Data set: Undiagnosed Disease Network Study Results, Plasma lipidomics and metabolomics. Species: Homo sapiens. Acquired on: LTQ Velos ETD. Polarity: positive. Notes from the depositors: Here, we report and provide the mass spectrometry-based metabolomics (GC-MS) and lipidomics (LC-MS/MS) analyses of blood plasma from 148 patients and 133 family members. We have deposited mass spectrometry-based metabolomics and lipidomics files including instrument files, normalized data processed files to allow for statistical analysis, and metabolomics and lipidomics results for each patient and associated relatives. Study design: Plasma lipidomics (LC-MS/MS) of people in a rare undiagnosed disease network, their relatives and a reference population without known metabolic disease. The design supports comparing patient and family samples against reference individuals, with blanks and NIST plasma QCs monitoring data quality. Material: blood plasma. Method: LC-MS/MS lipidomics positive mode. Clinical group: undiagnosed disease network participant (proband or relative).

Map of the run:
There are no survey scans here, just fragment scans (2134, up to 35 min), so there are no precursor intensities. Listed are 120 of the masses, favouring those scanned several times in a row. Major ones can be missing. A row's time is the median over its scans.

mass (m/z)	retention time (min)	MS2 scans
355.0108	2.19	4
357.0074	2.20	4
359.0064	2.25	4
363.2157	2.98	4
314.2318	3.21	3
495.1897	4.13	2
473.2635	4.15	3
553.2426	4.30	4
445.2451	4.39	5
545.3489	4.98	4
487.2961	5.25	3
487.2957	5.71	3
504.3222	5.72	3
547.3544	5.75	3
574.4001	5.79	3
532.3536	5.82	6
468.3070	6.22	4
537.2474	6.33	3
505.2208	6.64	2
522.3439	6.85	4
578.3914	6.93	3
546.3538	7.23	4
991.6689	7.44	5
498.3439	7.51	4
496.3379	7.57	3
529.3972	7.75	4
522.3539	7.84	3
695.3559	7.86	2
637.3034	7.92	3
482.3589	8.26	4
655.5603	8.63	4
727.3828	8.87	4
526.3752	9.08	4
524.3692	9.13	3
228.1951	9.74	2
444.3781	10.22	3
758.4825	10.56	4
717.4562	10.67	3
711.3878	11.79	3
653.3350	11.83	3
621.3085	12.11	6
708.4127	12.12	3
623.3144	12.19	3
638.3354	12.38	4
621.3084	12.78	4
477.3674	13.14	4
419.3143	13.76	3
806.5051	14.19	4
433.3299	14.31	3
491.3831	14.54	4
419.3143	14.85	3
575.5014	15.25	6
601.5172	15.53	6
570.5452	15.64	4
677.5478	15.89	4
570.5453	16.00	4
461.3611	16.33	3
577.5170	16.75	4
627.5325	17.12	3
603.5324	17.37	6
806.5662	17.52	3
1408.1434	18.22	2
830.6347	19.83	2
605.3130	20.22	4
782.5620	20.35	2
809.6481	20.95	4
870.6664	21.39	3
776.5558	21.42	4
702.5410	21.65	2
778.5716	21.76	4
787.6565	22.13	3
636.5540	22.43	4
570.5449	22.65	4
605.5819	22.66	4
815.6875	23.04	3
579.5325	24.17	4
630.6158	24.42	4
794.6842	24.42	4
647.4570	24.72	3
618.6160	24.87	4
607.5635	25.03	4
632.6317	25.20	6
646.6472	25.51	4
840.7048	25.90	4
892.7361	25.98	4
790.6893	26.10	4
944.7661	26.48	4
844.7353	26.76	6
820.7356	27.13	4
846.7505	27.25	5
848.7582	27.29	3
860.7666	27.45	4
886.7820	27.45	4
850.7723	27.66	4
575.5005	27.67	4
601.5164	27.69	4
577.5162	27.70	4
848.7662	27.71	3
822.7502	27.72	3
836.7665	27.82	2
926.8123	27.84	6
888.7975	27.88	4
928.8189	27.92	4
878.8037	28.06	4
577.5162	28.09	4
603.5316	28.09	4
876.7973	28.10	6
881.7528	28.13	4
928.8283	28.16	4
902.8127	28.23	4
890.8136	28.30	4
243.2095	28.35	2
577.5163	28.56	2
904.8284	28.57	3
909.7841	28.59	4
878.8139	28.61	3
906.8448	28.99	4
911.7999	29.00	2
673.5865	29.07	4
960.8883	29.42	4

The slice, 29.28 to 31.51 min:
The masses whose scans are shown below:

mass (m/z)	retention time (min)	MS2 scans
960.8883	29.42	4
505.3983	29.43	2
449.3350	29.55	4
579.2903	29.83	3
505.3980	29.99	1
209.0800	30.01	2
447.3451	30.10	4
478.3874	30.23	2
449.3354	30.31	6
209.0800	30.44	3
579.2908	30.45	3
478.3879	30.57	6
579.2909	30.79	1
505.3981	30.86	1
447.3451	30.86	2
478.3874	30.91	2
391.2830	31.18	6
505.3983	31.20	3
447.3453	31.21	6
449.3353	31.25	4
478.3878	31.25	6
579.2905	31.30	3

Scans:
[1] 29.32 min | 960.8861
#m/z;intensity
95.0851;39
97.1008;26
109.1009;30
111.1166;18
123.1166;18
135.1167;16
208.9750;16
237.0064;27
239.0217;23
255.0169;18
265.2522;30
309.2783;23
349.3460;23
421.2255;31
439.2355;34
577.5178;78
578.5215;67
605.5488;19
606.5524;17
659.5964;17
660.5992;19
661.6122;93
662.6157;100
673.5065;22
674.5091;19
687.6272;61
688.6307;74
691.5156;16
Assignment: Best ion formula, uncertain: C61H116NO6+. What was isolated is the M+2 isotope of that ion.

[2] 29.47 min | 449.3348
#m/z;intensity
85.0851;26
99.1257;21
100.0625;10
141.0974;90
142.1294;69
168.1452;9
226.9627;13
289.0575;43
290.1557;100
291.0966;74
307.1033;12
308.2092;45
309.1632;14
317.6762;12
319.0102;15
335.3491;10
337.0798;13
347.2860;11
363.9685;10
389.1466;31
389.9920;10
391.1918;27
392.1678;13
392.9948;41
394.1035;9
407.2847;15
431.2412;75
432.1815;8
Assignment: Best ion formula, uncertain: C26H45N2O4+. This scan alone may not settle the call. Some main peaks are unassigned, so the spectrum may be mixed.

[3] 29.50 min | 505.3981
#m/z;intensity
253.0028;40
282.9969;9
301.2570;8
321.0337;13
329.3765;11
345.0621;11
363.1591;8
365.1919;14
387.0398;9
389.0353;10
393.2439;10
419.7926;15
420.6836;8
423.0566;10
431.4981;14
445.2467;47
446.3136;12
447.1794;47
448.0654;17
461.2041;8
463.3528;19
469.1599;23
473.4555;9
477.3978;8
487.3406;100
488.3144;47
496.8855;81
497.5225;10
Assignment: Best ion formula, uncertain: C30H53N2O4+. This scan alone may not settle the call. Some main peaks are unassigned, so the spectrum may be mixed.

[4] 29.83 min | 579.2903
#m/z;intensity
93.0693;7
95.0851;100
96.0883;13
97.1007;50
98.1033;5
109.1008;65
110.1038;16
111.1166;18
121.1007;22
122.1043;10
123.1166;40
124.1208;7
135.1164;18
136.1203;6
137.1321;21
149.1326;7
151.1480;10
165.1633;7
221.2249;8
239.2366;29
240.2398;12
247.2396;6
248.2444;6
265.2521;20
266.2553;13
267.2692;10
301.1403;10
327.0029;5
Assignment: Best ion formula, uncertain: C32H44NaO8+. Another ion of the same compound would help confirm this. Confidence 0.57.
Fragment ions:
- m/z 93.0693 C7H9+
- m/z 95.0851 C7H11+
- m/z 97.1007 C7H13+
- m/z 109.1008 C8H13+
- m/z 111.1166 C8H15+
- m/z 121.1007 C9H13+
- m/z 123.1166 C9H15+
- m/z 135.1164 C10H15+
- m/z 137.1321 C10H17+
- m/z 149.1326 C11H17+
- m/z 151.1480 C11H19+
- m/z 165.1633 C12H21+
- m/z 221.2249 C16H29+
- m/z 239.2366 C16H31O+
- m/z 265.2521 C18H33O+
- m/z 301.1403 C16H22NaO4+

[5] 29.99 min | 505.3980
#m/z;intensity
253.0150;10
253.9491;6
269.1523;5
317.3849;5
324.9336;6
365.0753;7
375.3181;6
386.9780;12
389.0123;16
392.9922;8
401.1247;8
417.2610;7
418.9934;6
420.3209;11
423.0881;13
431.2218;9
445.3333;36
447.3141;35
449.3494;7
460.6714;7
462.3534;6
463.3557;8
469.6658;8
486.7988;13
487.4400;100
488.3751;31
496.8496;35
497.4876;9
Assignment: Best ion formula, uncertain: C30H53N2O4+. This scan alone may not settle the call.

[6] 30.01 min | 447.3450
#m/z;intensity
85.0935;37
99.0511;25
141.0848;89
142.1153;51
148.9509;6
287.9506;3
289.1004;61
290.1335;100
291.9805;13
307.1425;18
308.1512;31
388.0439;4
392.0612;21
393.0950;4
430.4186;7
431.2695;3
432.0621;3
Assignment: Best ion formula, uncertain: C28H47O4+. Some main peaks are unassigned, so the spectrum may be mixed.

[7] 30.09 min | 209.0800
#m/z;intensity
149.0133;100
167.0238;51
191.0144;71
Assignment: Best ion formula, uncertain: C11H13O4+. Some main peaks are unassigned, so the spectrum may be mixed.

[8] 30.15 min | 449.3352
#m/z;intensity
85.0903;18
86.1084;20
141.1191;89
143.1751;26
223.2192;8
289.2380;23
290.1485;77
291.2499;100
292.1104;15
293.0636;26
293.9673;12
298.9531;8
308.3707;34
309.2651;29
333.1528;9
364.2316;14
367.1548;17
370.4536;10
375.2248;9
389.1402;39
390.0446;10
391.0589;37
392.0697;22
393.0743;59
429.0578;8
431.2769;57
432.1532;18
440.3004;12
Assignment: Best ion formula, uncertain: C26H45N2O4+. This scan alone may not settle the call. Some main peaks are unassigned, so the spectrum may be mixed.

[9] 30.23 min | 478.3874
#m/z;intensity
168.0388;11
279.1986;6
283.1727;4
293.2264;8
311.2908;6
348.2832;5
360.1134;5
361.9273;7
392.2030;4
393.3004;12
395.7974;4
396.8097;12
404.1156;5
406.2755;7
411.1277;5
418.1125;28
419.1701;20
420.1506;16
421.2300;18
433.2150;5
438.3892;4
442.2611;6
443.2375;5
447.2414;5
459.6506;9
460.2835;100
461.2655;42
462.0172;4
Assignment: Best ion formula, uncertain: C29H52NO4+. Some main peaks are unassigned, so the spectrum may be mixed.

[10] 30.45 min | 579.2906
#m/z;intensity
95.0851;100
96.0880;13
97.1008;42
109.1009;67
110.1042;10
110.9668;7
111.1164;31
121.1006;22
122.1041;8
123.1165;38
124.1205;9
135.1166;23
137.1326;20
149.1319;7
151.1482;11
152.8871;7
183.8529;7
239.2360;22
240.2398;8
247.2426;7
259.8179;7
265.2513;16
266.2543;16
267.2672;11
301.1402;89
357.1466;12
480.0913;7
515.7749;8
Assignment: Best ion formula, uncertain: C32H44NaO8+. This scan alone may not settle the call. Confidence 0.70.
Fragment ions:
- m/z 95.0851 C7H11+
- m/z 97.1008 C7H13+
- m/z 109.1009 C8H13+
- m/z 111.1164 C8H15+
- m/z 121.1006 C9H13+
- m/z 123.1165 C9H15+
- m/z 135.1166 C10H15+
- m/z 137.1326 C10H17+
- m/z 149.1319 C11H17+
- m/z 151.1482 C11H19+
- m/z 239.2360 C16H31O+
- m/z 265.2513 C18H33O+
- m/z 267.2672 C18H35O+
- m/z 301.1402 C16H22NaO4+

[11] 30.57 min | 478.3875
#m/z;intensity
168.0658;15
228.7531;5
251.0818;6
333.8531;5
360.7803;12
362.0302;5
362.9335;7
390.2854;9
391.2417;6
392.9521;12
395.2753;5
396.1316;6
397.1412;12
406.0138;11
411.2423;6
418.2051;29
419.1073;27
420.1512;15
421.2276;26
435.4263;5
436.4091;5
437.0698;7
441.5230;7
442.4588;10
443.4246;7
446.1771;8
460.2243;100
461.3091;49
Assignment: Best ion formula, uncertain: C29H52NO4+. Some main peaks are unassigned, so the spectrum may be mixed.

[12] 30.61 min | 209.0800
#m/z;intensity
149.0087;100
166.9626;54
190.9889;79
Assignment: Best ion formula, uncertain: C11H13O4+. This scan alone may not settle the call. Some main peaks are unassigned, so the spectrum may be mixed.

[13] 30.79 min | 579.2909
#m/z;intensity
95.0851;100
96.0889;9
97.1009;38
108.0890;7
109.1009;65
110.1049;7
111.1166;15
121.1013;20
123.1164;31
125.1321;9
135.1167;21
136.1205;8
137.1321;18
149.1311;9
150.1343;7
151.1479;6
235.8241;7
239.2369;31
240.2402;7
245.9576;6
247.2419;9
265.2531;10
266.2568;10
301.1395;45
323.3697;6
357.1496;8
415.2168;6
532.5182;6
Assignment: Best ion formula, uncertain: C32H44NaO8+. Another ion of the same compound would help confirm this. Confidence 0.56.
Fragment ions:
- m/z 95.0851 C7H11+
- m/z 97.1009 C7H13+
- m/z 109.1009 C8H13+
- m/z 111.1166 C8H15+
- m/z 121.1013 C9H13+
- m/z 123.1164 C9H15+
- m/z 125.1321 C9H17+
- m/z 135.1167 C10H15+
- m/z 137.1321 C10H17+
- m/z 151.1479 C11H19+
- m/z 239.2369 C16H31O+
- m/z 247.2419 C18H31+
- m/z 301.1395 C16H22NaO4+

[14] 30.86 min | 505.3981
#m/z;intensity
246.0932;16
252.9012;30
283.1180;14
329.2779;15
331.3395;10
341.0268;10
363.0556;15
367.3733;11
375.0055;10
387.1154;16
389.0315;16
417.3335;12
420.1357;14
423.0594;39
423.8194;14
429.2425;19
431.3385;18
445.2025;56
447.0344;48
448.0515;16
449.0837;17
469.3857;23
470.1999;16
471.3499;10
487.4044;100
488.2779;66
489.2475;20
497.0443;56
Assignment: Best ion formula, uncertain: C30H53N2O4+. This scan alone may not settle the call.

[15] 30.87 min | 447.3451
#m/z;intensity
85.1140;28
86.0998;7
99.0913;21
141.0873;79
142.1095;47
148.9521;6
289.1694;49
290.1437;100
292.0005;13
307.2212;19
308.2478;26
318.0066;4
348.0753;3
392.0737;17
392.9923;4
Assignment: Best ion formula, uncertain: C28H47O4+. This scan alone may not settle the call. Some main peaks are unassigned, so the spectrum may be mixed.

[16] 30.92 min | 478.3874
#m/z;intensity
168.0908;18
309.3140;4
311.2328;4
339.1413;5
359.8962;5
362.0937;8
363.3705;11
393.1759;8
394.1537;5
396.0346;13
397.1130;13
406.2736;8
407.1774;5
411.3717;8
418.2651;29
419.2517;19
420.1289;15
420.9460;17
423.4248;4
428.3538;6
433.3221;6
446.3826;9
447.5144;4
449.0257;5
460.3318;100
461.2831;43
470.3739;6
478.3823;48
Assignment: Best ion formula, uncertain: C29H52NO4+. This scan alone may not settle the call. Some main peaks are unassigned, so the spectrum may be mixed.

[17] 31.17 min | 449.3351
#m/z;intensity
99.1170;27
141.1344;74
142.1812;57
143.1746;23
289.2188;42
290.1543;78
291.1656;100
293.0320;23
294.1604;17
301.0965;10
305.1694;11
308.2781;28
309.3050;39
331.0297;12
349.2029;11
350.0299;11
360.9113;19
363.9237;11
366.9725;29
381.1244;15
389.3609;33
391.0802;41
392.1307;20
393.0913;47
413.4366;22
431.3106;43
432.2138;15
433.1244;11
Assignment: Best ion formula, uncertain: C26H45N2O4+. This scan alone may not settle the call. Some main peaks are unassigned, so the spectrum may be mixed.

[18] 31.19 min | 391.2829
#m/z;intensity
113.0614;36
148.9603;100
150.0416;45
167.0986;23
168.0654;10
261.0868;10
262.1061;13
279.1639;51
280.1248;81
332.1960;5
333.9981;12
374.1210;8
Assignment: Best ion formula, uncertain: C24H39O4+. This scan alone may not settle the call. Some main peaks are unassigned, so the spectrum may be mixed.

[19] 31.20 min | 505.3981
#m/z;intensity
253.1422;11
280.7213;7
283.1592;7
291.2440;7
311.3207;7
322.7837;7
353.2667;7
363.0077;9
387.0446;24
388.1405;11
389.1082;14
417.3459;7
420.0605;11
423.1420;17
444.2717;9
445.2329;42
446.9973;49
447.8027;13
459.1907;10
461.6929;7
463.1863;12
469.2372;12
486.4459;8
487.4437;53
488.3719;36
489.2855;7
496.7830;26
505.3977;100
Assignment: Best ion formula, uncertain: C30H53N2O4+. This scan alone may not settle the call.

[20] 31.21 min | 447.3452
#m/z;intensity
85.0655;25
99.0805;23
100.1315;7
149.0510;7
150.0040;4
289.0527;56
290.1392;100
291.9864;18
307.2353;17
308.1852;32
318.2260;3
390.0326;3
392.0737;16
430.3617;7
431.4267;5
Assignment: Best ion formula, uncertain: C28H47O4+. Some main peaks are unassigned, so the spectrum may be mixed.

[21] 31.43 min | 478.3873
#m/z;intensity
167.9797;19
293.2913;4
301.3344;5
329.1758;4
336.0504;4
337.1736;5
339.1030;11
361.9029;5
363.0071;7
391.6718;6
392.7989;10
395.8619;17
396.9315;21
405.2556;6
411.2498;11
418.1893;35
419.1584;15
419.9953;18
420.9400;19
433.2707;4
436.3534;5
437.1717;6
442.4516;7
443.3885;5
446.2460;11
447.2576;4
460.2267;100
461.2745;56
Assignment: Best ion formula, uncertain: C29H52NO4+. Some main peaks are unassigned, so the spectrum may be mixed.

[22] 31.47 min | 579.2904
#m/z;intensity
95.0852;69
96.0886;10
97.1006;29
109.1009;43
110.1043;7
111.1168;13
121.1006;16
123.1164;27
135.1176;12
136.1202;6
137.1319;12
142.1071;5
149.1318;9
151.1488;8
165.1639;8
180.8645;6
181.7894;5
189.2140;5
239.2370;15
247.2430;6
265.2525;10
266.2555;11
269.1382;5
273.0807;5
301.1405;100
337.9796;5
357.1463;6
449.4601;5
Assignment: Best ion formula, uncertain: C32H44NaO8+. Another ion of the same compound would help confirm this. Confidence 0.53.
Fragment ions:
- m/z 95.0852 C7H11+
- m/z 97.1006 C7H13+
- m/z 109.1009 C8H13+
- m/z 111.1168 C8H15+
- m/z 121.1006 C9H13+
- m/z 123.1164 C9H15+
- m/z 137.1319 C10H17+
- m/z 149.1318 C11H17+
- m/z 165.1639 C12H21+
- m/z 239.2370 C16H31O+
- m/z 265.2525 C18H33O+
- m/z 269.1382 C14H21O5+
- m/z 301.1405 C16H22NaO4+
- m/z 357.1463 C22H22NaO3+

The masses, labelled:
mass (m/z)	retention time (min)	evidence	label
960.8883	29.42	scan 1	perhaps an isotope peak of C61H116NO6+
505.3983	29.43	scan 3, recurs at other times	tentatively C30H53N2O4+ (the spectrum may be mixed) (perhaps background, or a peak's tail)
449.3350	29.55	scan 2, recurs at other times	tentatively C26H45N2O4+ (the spectrum may be mixed) (perhaps background, or a peak's tail)
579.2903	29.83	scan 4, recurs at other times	tentatively C32H44NaO8+ (perhaps background, or a peak's tail)
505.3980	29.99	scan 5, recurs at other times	tentatively C30H53N2O4+ (perhaps background, or a peak's tail)
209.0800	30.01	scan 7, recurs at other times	tentatively C11H13O4+ (the spectrum may be mixed) (perhaps background, or a peak's tail)
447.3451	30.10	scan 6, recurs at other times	tentatively C28H47O4+ (the spectrum may be mixed) (perhaps background, or a peak's tail)
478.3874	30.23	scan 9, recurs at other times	tentatively C29H52NO4+ (the spectrum may be mixed) (perhaps background, or a peak's tail)
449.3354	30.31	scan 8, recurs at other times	tentatively C26H45N2O4+ (the spectrum may be mixed) (perhaps background, or a peak's tail)
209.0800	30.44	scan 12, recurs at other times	tentatively C11H13O4+ (the spectrum may be mixed) (perhaps background, or a peak's tail)
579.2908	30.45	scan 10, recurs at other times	tentatively C32H44NaO8+ (perhaps background, or a peak's tail)
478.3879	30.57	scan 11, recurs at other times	tentatively C29H52NO4+ (the spectrum may be mixed) (perhaps background, or a peak's tail)
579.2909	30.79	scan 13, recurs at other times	tentatively C32H44NaO8+ (perhaps background, or a peak's tail)
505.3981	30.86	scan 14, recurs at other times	tentatively C30H53N2O4+ (perhaps background, or a peak's tail)
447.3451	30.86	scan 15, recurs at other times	tentatively C28H47O4+ (the spectrum may be mixed) (perhaps background, or a peak's tail)
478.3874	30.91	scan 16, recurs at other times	tentatively C29H52NO4+ (the spectrum may be mixed) (perhaps background, or a peak's tail)
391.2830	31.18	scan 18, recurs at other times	tentatively C24H39O4+ (the spectrum may be mixed) (perhaps background, or a peak's tail)
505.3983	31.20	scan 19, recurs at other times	tentatively C30H53N2O4+ (perhaps background, or a peak's tail)
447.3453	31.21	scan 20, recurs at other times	tentatively C28H47O4+ (the spectrum may be mixed) (perhaps background, or a peak's tail)
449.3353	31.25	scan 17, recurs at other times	tentatively C26H45N2O4+ (the spectrum may be mixed) (perhaps background, or a peak's tail)
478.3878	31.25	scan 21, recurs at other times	tentatively C29H52NO4+ (the spectrum may be mixed) (perhaps background, or a peak's tail)
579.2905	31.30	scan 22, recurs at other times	tentatively C32H44NaO8+ (perhaps background, or a peak's tail)